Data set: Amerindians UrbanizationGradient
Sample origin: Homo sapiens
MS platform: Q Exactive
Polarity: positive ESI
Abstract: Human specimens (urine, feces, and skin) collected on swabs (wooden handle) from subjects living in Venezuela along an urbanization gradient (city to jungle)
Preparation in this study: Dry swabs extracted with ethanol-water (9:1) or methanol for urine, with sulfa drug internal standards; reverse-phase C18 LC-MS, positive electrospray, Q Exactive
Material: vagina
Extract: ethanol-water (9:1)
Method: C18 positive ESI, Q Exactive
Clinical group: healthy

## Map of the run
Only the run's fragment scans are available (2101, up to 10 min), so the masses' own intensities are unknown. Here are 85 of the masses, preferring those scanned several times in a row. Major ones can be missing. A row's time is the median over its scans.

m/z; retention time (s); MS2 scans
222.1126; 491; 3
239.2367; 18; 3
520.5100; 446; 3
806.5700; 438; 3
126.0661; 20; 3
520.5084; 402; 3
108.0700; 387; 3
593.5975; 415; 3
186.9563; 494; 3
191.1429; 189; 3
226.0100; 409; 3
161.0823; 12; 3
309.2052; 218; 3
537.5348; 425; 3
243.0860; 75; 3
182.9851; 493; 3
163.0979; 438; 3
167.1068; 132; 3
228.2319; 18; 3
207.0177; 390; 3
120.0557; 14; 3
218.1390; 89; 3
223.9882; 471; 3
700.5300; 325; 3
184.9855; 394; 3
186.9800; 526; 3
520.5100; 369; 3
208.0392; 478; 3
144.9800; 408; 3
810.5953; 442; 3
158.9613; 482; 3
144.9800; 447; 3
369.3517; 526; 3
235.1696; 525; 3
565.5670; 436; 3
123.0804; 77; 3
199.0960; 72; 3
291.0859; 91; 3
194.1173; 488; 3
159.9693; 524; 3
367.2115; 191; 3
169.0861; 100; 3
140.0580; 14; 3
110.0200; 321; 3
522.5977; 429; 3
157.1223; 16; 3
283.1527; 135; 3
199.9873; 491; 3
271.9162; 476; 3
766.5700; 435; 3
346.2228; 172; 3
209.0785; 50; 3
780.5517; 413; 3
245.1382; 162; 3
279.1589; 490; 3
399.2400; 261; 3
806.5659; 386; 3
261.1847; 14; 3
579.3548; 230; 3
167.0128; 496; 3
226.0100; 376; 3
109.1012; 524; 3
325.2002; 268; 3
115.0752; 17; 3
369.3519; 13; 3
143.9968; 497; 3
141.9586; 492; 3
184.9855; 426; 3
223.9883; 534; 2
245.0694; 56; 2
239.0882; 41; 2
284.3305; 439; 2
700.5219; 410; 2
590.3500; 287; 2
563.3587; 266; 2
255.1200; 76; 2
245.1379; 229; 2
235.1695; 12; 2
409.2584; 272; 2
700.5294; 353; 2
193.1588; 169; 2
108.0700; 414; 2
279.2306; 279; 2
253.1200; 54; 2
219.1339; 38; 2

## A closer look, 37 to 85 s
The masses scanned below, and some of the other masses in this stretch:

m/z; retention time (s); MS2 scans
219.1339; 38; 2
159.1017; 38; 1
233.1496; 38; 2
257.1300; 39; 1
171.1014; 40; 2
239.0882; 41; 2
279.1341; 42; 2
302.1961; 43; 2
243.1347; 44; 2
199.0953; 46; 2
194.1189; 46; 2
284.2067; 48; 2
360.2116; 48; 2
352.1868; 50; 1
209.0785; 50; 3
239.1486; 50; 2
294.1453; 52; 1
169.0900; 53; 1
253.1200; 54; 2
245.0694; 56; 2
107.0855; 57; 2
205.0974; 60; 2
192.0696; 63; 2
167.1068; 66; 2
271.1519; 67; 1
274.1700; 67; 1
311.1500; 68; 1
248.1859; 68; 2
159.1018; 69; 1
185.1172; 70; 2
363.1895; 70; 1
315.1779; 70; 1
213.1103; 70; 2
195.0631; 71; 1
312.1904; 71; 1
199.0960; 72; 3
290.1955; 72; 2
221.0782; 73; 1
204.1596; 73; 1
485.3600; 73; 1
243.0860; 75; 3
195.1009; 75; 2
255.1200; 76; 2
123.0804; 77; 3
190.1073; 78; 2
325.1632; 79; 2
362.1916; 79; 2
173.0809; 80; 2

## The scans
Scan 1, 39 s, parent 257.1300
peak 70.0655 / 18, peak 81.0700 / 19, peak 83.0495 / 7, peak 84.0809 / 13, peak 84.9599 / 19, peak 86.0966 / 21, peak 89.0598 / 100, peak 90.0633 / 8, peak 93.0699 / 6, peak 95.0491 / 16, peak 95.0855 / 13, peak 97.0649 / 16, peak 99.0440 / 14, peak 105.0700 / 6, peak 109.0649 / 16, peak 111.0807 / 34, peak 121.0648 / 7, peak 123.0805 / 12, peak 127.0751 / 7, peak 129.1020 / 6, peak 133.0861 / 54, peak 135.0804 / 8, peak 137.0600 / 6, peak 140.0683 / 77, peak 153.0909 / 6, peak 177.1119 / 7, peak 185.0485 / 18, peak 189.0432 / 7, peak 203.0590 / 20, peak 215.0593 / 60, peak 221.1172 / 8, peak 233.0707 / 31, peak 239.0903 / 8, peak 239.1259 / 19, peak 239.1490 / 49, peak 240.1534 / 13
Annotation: Small ions: 105.0700 C8H9+, 95.0855 C7H11+, 93.0699 C7H9+, 89.0598 C4H9O2+, 86.0966 C5H12N+, 84.0809 C5H10N+, 83.0495 C5H7O+, 81.0700 C6H9+, 70.0655 C4H8N+. Often a marker: 89.0598 (polyethylene glycol unit), 86.0966 (leucine or isoleucine immonium), 70.0655 (proline immonium); isomers are possible.

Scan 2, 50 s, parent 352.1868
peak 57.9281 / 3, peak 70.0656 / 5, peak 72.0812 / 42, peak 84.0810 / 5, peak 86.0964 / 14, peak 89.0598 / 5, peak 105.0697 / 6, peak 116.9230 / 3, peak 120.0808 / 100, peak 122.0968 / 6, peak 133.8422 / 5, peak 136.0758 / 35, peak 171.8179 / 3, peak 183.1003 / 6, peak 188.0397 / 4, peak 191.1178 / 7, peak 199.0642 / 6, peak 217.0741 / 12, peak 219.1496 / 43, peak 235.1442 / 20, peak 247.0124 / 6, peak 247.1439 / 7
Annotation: Tentatively Phe-Val-Ser, CC(C)C(NC(=O)C(N)Cc1ccccc1)C(=O)NC(CO)C(=O)O or a related isomer (C17H25N3O5, [M+H]+). Confidence 0.52. Likely class: Polypeptides.
Peak assignments: 70.0656 C4H8N+ | 72.0812 C4H10N+ | 84.0810 C5H10N+ | 86.0964 C5H12N+ | 105.0697 C8H9+ | 120.0808 C8H10N+ | 122.0968 C8H12N+ | 136.0758 C8H10NO+ | 191.1178 C11H15N2O+ | 217.0741 C12H11NO3+• | 219.1496 C13H19N2O+ | 235.1442 C13H19N2O2+ | 247.1439 C14H19N2O2+
Possible structures for C17H25N3O5 [M+H]+ (probability): Phe-Val-Ser, CC(C)C(NC(=O)C(N)Cc1ccccc1)C(=O)NC(CO)C(=O)O, p=34% | Phe-Ser-Val, CC(C)C(NC(=O)C(CO)NC(=O)C(N)Cc1ccccc1)C(=O)O, p=6% | none of these, p=60%

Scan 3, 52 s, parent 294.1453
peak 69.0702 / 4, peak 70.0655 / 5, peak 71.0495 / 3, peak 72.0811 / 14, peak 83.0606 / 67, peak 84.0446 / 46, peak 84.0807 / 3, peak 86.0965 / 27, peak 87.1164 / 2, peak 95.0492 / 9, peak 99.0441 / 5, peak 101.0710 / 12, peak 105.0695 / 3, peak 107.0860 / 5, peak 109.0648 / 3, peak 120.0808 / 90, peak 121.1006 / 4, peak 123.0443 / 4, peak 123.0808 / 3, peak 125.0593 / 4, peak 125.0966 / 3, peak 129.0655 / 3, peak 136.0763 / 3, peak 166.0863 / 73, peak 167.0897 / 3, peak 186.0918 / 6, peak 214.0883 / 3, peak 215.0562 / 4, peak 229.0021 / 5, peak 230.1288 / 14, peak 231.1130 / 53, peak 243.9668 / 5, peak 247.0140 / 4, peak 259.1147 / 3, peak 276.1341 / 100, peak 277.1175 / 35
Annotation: Tentatively Gln-Phe, NC(=O)CCC(N)C(=O)NC(Cc1ccccc1)C(=O)O or a related isomer (C14H19N3O4, [M+H]+). Confidence 0.67. Likely class: Carboxylic acids and derivatives.
Peak assignments: 70.0655 C4H8N+ | 72.0811 C4H10N+ | 83.0606 C4H7N2+ | 84.0446 C4H6NO+ | 86.0965 C5H12N+ | 95.0492 C6H7O+ | 99.0441 C5H7O2+ | 101.0710 C4H9N2O+ | 107.0860 C8H11+ | 120.0808 C8H10N+ | 166.0863 C9H12NO2+ | 186.0918 C12H12NO+ | 230.1288 C13H16N3O+ (CH2O2 + H2O lost) | 231.1130 C13H15N2O2+ (CH5NO2 lost) | 276.1341 C14H18N3O3+ (H2O lost) | 277.1175 C14H17N2O4+ (NH3 lost)

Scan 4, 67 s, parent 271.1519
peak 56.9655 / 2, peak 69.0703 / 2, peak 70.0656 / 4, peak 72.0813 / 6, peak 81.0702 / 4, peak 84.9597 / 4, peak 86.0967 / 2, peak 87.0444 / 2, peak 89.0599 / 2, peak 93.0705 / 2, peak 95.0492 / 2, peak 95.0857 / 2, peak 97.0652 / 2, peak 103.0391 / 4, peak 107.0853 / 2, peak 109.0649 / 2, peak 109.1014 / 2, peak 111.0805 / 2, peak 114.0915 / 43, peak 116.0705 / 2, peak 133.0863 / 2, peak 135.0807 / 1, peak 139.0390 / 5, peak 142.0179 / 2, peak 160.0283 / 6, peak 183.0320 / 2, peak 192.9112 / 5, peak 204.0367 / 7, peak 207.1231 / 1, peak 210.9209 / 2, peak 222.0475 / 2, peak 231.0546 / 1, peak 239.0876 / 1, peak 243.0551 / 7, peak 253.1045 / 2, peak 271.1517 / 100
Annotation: Tentative composition C12H24NaO5+. This scan alone may not settle the call.

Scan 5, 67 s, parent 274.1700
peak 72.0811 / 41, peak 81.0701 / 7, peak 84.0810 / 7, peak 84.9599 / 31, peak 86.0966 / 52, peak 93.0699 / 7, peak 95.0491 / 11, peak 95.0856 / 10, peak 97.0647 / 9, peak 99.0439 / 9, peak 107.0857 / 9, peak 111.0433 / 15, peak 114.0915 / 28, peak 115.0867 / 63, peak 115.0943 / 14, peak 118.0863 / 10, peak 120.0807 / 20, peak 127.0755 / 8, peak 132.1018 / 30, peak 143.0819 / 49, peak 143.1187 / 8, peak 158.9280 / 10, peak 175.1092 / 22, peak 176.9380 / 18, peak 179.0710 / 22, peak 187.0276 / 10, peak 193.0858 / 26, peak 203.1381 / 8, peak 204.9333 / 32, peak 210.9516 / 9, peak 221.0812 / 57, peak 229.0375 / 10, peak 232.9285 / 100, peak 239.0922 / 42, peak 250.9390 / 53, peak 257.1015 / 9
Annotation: Small ions: 143.1187 C7H15N2O+, 115.0867 C5H11N2O+, 107.0857 C8H11+, 95.0856 C7H11+, 93.0699 C7H9+, 86.0966 C5H12N+, 84.0810 C5H10N+, 81.0701 C6H9+, 72.0811 C4H10N+. Often a marker: 86.0966 (leucine or isoleucine immonium); isomers are possible.

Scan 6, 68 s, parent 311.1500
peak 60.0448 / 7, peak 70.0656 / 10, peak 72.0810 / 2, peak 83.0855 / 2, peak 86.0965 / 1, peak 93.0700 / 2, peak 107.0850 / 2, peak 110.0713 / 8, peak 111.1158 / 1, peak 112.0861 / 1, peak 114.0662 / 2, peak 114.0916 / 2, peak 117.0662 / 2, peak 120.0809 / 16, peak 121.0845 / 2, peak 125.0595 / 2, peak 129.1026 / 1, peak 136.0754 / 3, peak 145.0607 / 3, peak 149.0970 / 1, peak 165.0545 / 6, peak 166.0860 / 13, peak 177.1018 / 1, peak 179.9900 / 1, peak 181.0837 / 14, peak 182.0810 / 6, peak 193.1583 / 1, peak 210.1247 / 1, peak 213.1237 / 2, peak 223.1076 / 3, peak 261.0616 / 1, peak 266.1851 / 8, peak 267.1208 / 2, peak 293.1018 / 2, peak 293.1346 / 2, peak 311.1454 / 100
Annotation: Small ions: 149.0970 C10H13O+, 129.1026 C6H13N2O+, 120.0809 C8H10N+, 117.0662 C4H9N2O2+, 114.0916 C6H12NO+, 114.0662 C4H8N3O+, 110.0713 C5H8N3+, 107.0850 C8H11+, 93.0700 C7H9+, 86.0965 C5H12N+, 83.0855 C6H11+, 72.0810 C4H10N+, 70.0656 C4H8N+, 60.0448 C2H6NO+. Often a marker: 120.0809 (phenylalanine immonium), 110.0713 (histidine immonium), 70.0656 (proline immonium); isomers are possible. Formula candidates: C17H19N4O2+, score 0.49.

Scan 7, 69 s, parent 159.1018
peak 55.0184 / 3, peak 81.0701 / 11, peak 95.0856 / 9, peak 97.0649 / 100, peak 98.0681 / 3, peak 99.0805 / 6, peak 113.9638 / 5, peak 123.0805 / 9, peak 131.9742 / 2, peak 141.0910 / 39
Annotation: C8H15O3+; most likely C8H14O3 as [M+H]+. No structure assigned. Confidence 0.95.
Peak assignments: 81.0701 C6H9+ (C2H6O3 lost) | 95.0856 C7H11+ (CH2O2 + H2O lost) | 97.0649 C6H9O+ (C2H6O2 lost) | 99.0805 C6H11O+ (C2H4O2 lost) | 141.0910 C8H13O2+ (H2O lost)

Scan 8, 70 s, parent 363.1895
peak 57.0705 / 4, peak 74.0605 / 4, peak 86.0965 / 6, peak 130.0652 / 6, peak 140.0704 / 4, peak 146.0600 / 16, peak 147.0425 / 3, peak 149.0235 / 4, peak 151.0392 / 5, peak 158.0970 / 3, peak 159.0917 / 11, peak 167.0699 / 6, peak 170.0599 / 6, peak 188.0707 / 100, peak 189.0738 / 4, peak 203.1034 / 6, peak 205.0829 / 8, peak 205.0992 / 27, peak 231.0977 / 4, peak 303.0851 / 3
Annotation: Tentative composition C19H27N2O5+. Confidence 0.73.
Peak assignments: 86.0965 C5H12N+ | 130.0652 C9H8N+ | 140.0704 C7H10NO2+ | 146.0600 C9H8NO+ | 151.0392 C8H7O3+ | 159.0917 C10H11N2+ | 167.0699 C9H11O3+ | 170.0599 C11H8NO+ | 188.0707 C11H10NO2+ | 203.1034 C8H15N2O4+ | 205.0829 C7H13N2O5+ | 231.0977 C9H15N2O5+

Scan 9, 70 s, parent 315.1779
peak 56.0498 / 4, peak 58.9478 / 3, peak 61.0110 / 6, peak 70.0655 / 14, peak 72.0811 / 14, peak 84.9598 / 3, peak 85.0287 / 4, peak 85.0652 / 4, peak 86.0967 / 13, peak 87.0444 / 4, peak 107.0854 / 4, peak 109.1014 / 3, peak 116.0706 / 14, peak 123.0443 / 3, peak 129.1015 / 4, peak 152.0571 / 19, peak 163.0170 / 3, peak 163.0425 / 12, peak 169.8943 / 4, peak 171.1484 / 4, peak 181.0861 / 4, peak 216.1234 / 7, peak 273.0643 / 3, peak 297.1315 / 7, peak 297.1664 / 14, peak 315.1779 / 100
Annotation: Small ions: 116.0706 C5H10NO2+, 109.1014 C8H13+, 107.0854 C8H11+, 87.0444 C4H7O2+, 86.0967 C5H12N+, 85.0652 C5H9O+, 85.0287 C4H5O2+, 72.0811 C4H10N+, 70.0655 C4H8N+, 56.0498 C3H6N+. Often a marker: 86.0967 (leucine or isoleucine immonium), 70.0655 (proline immonium); isomers are possible.

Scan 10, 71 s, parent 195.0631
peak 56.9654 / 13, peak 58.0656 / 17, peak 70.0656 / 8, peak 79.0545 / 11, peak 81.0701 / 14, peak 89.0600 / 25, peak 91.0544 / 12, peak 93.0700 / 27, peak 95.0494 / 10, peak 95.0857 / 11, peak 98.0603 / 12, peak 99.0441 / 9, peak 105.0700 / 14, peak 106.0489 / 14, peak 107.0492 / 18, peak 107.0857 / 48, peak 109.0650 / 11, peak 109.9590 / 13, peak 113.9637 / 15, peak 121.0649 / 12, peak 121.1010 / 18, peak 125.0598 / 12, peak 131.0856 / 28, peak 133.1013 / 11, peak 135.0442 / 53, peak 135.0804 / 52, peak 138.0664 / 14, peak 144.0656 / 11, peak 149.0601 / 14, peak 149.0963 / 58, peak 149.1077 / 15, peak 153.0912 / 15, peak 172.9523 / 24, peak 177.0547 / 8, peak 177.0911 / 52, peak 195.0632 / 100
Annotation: Small ions: 144.0656 C6H10NO3+, 95.0857 C7H11+, 95.0494 C6H7O+, 93.0700 C7H9+, 89.0600 C4H9O2+, 81.0701 C6H9+, 79.0545 C6H7+, 58.0656 C3H8N+. Often a marker: 89.0600 (polyethylene glycol unit); isomers are possible.

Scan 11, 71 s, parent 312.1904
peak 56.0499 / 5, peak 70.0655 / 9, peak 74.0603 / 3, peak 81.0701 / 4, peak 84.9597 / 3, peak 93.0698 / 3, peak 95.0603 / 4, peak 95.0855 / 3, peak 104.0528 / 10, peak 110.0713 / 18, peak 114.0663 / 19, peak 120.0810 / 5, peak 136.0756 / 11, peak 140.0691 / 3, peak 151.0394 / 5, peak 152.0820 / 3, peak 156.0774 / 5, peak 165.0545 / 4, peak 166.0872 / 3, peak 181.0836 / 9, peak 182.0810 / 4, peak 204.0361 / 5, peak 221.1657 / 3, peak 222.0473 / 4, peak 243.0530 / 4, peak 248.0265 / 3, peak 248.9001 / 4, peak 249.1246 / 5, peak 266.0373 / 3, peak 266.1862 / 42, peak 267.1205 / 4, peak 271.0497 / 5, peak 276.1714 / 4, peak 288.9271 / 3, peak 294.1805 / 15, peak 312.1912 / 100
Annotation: Losses from the precursor: H2O to 294.1805, CH2O2 to 266.1862. Formula candidates: C15H26N3O4+, score 0.76. Top candidate: [M+H]+ of C15H25N3O4. Assuming C15H26N3O4+: peaks explained: 294.1805 C15H24N3O3+, 276.1714 C15H22N3O2+, 266.1862 C14H24N3O2+, 249.1246 C13H17N2O3+, 221.1657 C13H21N2O+, 182.0810 C9H12NO3+, 166.0872 C9H12NO2+, 165.0545 C9H9O3+, 156.0774 C6H10N3O2+, 152.0820 C7H10N3O+, 151.0394 C8H7O3+, 136.0756 C8H10NO+, 120.0810 C8H10N+, 114.0663 C4H8N3O+, 110.0713 C5H8N3+, 95.0855 C7H11+, 95.0603 C5H7N2+, 93.0698 C7H9+, 81.0701 C6H9+, 74.0603 C3H8NO+, 70.0655 C4H8N+, 56.0499 C3H6N+.

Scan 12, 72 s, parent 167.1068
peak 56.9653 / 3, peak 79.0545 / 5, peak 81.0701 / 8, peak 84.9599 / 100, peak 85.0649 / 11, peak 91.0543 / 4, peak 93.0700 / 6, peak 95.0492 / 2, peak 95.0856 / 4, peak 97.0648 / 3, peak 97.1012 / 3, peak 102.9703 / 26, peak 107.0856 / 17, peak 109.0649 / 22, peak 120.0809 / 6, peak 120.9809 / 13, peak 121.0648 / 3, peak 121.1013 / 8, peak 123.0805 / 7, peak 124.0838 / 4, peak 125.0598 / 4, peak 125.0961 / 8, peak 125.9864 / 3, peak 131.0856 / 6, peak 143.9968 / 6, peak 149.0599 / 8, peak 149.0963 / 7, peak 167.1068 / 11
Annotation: C10H15O2+; most likely C10H14O2 as [M+H]+. No structure assigned. Much of the strong signal is not assigned to this ion.

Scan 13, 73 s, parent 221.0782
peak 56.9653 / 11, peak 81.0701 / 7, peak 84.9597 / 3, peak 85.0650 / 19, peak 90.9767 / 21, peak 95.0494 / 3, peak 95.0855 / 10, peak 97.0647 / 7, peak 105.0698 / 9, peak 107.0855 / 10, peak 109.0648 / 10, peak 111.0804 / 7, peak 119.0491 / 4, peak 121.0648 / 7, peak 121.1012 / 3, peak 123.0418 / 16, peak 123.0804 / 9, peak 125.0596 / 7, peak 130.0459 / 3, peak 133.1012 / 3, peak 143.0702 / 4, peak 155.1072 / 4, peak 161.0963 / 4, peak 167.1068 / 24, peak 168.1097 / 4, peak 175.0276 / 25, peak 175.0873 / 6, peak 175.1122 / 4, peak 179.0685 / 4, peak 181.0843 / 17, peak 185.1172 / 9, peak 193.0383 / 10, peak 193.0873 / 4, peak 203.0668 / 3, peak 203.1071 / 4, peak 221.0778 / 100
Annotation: C10H14NaO4+; most likely C10H14O4 as [M+Na]+. No structure assigned. Another ion of the same compound would help confirm this. Confidence 0.81.
Peak assignments: 81.0701 C6H9+ | 85.0650 C5H9O+ | 95.0494 C6H7O+ | 95.0855 C7H11+ | 97.0647 C6H9O+ | 105.0698 C8H9+ | 107.0855 C8H11+ | 109.0648 C7H9O+ | 111.0804 C7H11O+ | 119.0491 C8H7O+ | 121.0648 C8H9O+ | 123.0418 C5H8NaO2+ (C5H6O2 lost) | 125.0596 C7H9O2+ (C3H5NaO2 lost) | 143.0702 C7H11O3+ (C3H3NaO lost) | 179.0685 C8H12NaO3+ (C2H2O lost) | 221.0778 C10H14NaO4+ precursor

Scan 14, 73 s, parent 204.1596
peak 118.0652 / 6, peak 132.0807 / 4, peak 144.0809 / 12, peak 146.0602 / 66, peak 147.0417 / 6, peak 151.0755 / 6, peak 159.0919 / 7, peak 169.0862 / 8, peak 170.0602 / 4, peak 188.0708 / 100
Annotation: The ion is C10H22NO3+. This scan alone may not settle the call. Much of the strong signal is not assigned to this ion.

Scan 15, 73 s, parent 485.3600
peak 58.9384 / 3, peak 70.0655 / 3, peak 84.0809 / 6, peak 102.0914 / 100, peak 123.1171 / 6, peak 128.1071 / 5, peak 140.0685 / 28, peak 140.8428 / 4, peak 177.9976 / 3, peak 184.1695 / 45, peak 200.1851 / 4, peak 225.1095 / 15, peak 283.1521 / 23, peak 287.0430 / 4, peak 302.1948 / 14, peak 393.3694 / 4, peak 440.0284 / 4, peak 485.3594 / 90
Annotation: Tentatively CC1(C)CC(OC(=O)CCC(=O)OC2CC(C)(C)N(CCO)C(C)(C)C2)CC(C)(C)N1CCO or a related isomer (C26H48N2O6, [M+H]+). Confidence 0.52.
Peak assignments: 84.0809 C5H10N+ | 102.0914 C5H12NO+ | 123.1171 C9H15+ | 128.1071 C7H14NO+ | 184.1695 C11H22NO+ | 225.1095 C7H17N2O6+ | 302.1948 C15H28NO5+ | 485.3594 C26H49N2O6+ precursor
Possible structures for C26H48N2O6 [M+H]+ (probability): CC1(C)CC(OC(=O)CCC(=O)OC2CC(C)(C)N(CCO)C(C)(C)C2)CC(C)(C)N1CCO, p=39% | CCON1C(C)(C)CC(OC(=O)CCC(=O)OC2CC(C)(C)N(OCC)C(C)(C)C2)CC1(C)C, p=6% | none of these, p=55%

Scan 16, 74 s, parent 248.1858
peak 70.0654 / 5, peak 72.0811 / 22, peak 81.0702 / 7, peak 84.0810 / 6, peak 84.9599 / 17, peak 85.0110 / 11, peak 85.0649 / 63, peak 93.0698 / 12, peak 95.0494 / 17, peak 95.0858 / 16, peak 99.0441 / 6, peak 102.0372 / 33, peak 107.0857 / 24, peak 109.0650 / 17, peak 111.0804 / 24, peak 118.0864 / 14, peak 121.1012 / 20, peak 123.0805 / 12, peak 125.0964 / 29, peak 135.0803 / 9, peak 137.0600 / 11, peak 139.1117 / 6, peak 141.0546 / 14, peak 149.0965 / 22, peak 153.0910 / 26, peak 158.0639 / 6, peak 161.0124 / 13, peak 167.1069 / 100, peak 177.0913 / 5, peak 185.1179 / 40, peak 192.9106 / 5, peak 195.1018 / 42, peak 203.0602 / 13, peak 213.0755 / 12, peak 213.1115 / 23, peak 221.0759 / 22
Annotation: Tentative composition C12H26NO4+. Confidence 0.85.
Peak assignments: 81.0702 C6H9+ | 85.0649 C5H9O+ | 93.0698 C7H9+ | 95.0494 C6H7O+ | 95.0858 C7H11+ | 99.0441 C5H7O2+ | 107.0857 C8H11+ | 109.0650 C7H9O+ | 111.0804 C7H11O+ | 135.0803 C9H11O+ | 139.1117 C9H15O+ | 149.0965 C10H13O+ | 153.0910 C9H13O2+ | 167.1069 C10H15O2+ | 185.1179 C10H17O3+

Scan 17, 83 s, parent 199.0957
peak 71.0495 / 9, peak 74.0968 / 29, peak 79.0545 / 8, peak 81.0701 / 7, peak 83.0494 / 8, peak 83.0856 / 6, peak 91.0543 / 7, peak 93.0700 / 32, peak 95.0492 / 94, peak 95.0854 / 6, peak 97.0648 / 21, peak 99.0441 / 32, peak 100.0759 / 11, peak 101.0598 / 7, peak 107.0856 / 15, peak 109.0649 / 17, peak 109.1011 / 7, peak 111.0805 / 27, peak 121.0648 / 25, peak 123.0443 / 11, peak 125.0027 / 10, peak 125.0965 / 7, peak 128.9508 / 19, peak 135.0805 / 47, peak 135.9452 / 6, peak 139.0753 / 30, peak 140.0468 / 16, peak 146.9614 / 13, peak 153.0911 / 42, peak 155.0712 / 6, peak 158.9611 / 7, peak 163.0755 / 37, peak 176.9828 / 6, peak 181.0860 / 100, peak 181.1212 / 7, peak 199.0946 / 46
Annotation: Elutes with scan 13, and the two masses fit one molecule, C10H14O4, as [M+Na]+ there and [M+H]+ here. The ion is then C10H15O4+.
Peak assignments: 71.0495 C4H7O+ | 79.0545 C6H7+ | 81.0701 C6H9+ | 83.0494 C5H7O+ | 83.0856 C6H11+ | 91.0543 C7H7+ | 93.0700 C7H9+ | 95.0492 C6H7O+ | 95.0854 C7H11+ | 97.0648 C6H9O+ | 99.0441 C5H7O2+ | 101.0598 C5H9O2+ (C5H6O2 lost) | 107.0856 C8H11+ (C2H4O4 lost) | 109.0649 C7H9O+ (C3H6O3 lost) | 109.1011 C8H13+ (C2H2O4 lost) | 111.0805 C7H11O+ (C3H4O3 lost) | 121.0648 C8H9O+ (C2H6O3 lost) | 123.0443 C7H7O2+ (C3H8O2 lost) | 135.0805 C9H11O+ (CH2O2 + H2O lost) | 139.0753 C8H11O2+ (C2H4O2 lost) | 140.0468 C7H8O3+• | 153.0911 C9H13O2+ (CH2O2 lost) | 155.0712 C8H11O3+ (C2H4O lost) | 163.0755 C10H11O2+ (2 H2O lost) | 181.0860 C10H13O3+ (H2O lost) | 199.0946 C10H15O4+ precursor

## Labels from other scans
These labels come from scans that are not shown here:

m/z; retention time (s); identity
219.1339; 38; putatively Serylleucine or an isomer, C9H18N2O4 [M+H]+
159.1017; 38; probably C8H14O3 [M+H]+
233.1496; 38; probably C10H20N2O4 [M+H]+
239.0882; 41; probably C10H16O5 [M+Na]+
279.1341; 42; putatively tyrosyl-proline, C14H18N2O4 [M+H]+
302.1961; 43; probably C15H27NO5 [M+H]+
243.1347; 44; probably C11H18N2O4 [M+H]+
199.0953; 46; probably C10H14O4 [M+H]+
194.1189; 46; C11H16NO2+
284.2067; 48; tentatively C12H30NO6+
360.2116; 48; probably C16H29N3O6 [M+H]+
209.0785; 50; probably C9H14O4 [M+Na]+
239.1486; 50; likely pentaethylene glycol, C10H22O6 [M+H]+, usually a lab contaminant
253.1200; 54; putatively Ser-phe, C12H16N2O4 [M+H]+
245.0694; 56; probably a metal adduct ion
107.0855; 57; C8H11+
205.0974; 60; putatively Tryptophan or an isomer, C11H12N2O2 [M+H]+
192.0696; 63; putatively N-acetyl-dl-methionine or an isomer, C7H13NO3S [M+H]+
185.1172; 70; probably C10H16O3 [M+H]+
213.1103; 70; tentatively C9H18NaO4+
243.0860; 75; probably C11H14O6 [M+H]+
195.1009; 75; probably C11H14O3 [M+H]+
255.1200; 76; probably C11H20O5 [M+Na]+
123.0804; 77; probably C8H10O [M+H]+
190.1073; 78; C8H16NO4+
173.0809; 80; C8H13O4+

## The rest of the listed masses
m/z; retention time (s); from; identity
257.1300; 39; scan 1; unassigned
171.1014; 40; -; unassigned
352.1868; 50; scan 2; tentatively Phe-Val-Ser or an isomer, C17H25N3O5 [M+H]+
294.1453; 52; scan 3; tentatively Gln-Phe or an isomer, C14H19N3O4 [M+H]+
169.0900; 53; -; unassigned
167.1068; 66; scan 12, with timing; probably [M+H-H2O]+ of the molecule that gives 185.1172 (C10H16O3)
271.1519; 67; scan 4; tentatively C12H24NaO5+
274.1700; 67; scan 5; unassigned
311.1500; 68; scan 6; unassigned
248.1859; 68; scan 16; tentatively C12H26NO4+
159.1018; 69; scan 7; probably C8H14O3 [M+H]+
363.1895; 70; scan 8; tentatively C19H27N2O5+
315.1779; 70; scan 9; unassigned
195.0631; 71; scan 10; unassigned
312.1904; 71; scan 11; unassigned
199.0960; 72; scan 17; probably C10H14O4 [M+H]+
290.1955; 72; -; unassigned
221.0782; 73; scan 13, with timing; probably [M+Na]+ of the molecule that gives 199.0960 (C10H14O4)
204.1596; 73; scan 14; probably C10H22NO3+ (the spectrum may be mixed)
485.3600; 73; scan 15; tentatively CC1(C)CC(OC(=O)CCC(=O)OC2CC(C)(C)N(CCO)C(C)(C)C2)CC(C)(C)N1CCO or an isomer, C26H48N2O6 [M+H]+, usually a lab contaminant
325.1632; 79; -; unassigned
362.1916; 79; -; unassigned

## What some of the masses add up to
- At 70 s, 2 masses probably come from one molecule, C10H16O3: 185.1172 [M+H]+ and 167.1068 [M+H-H2O]+.
- At 72 s, 2 masses probably come from one molecule, C10H14O4: 199.0960 [M+H]+ and 221.0782 [M+Na]+.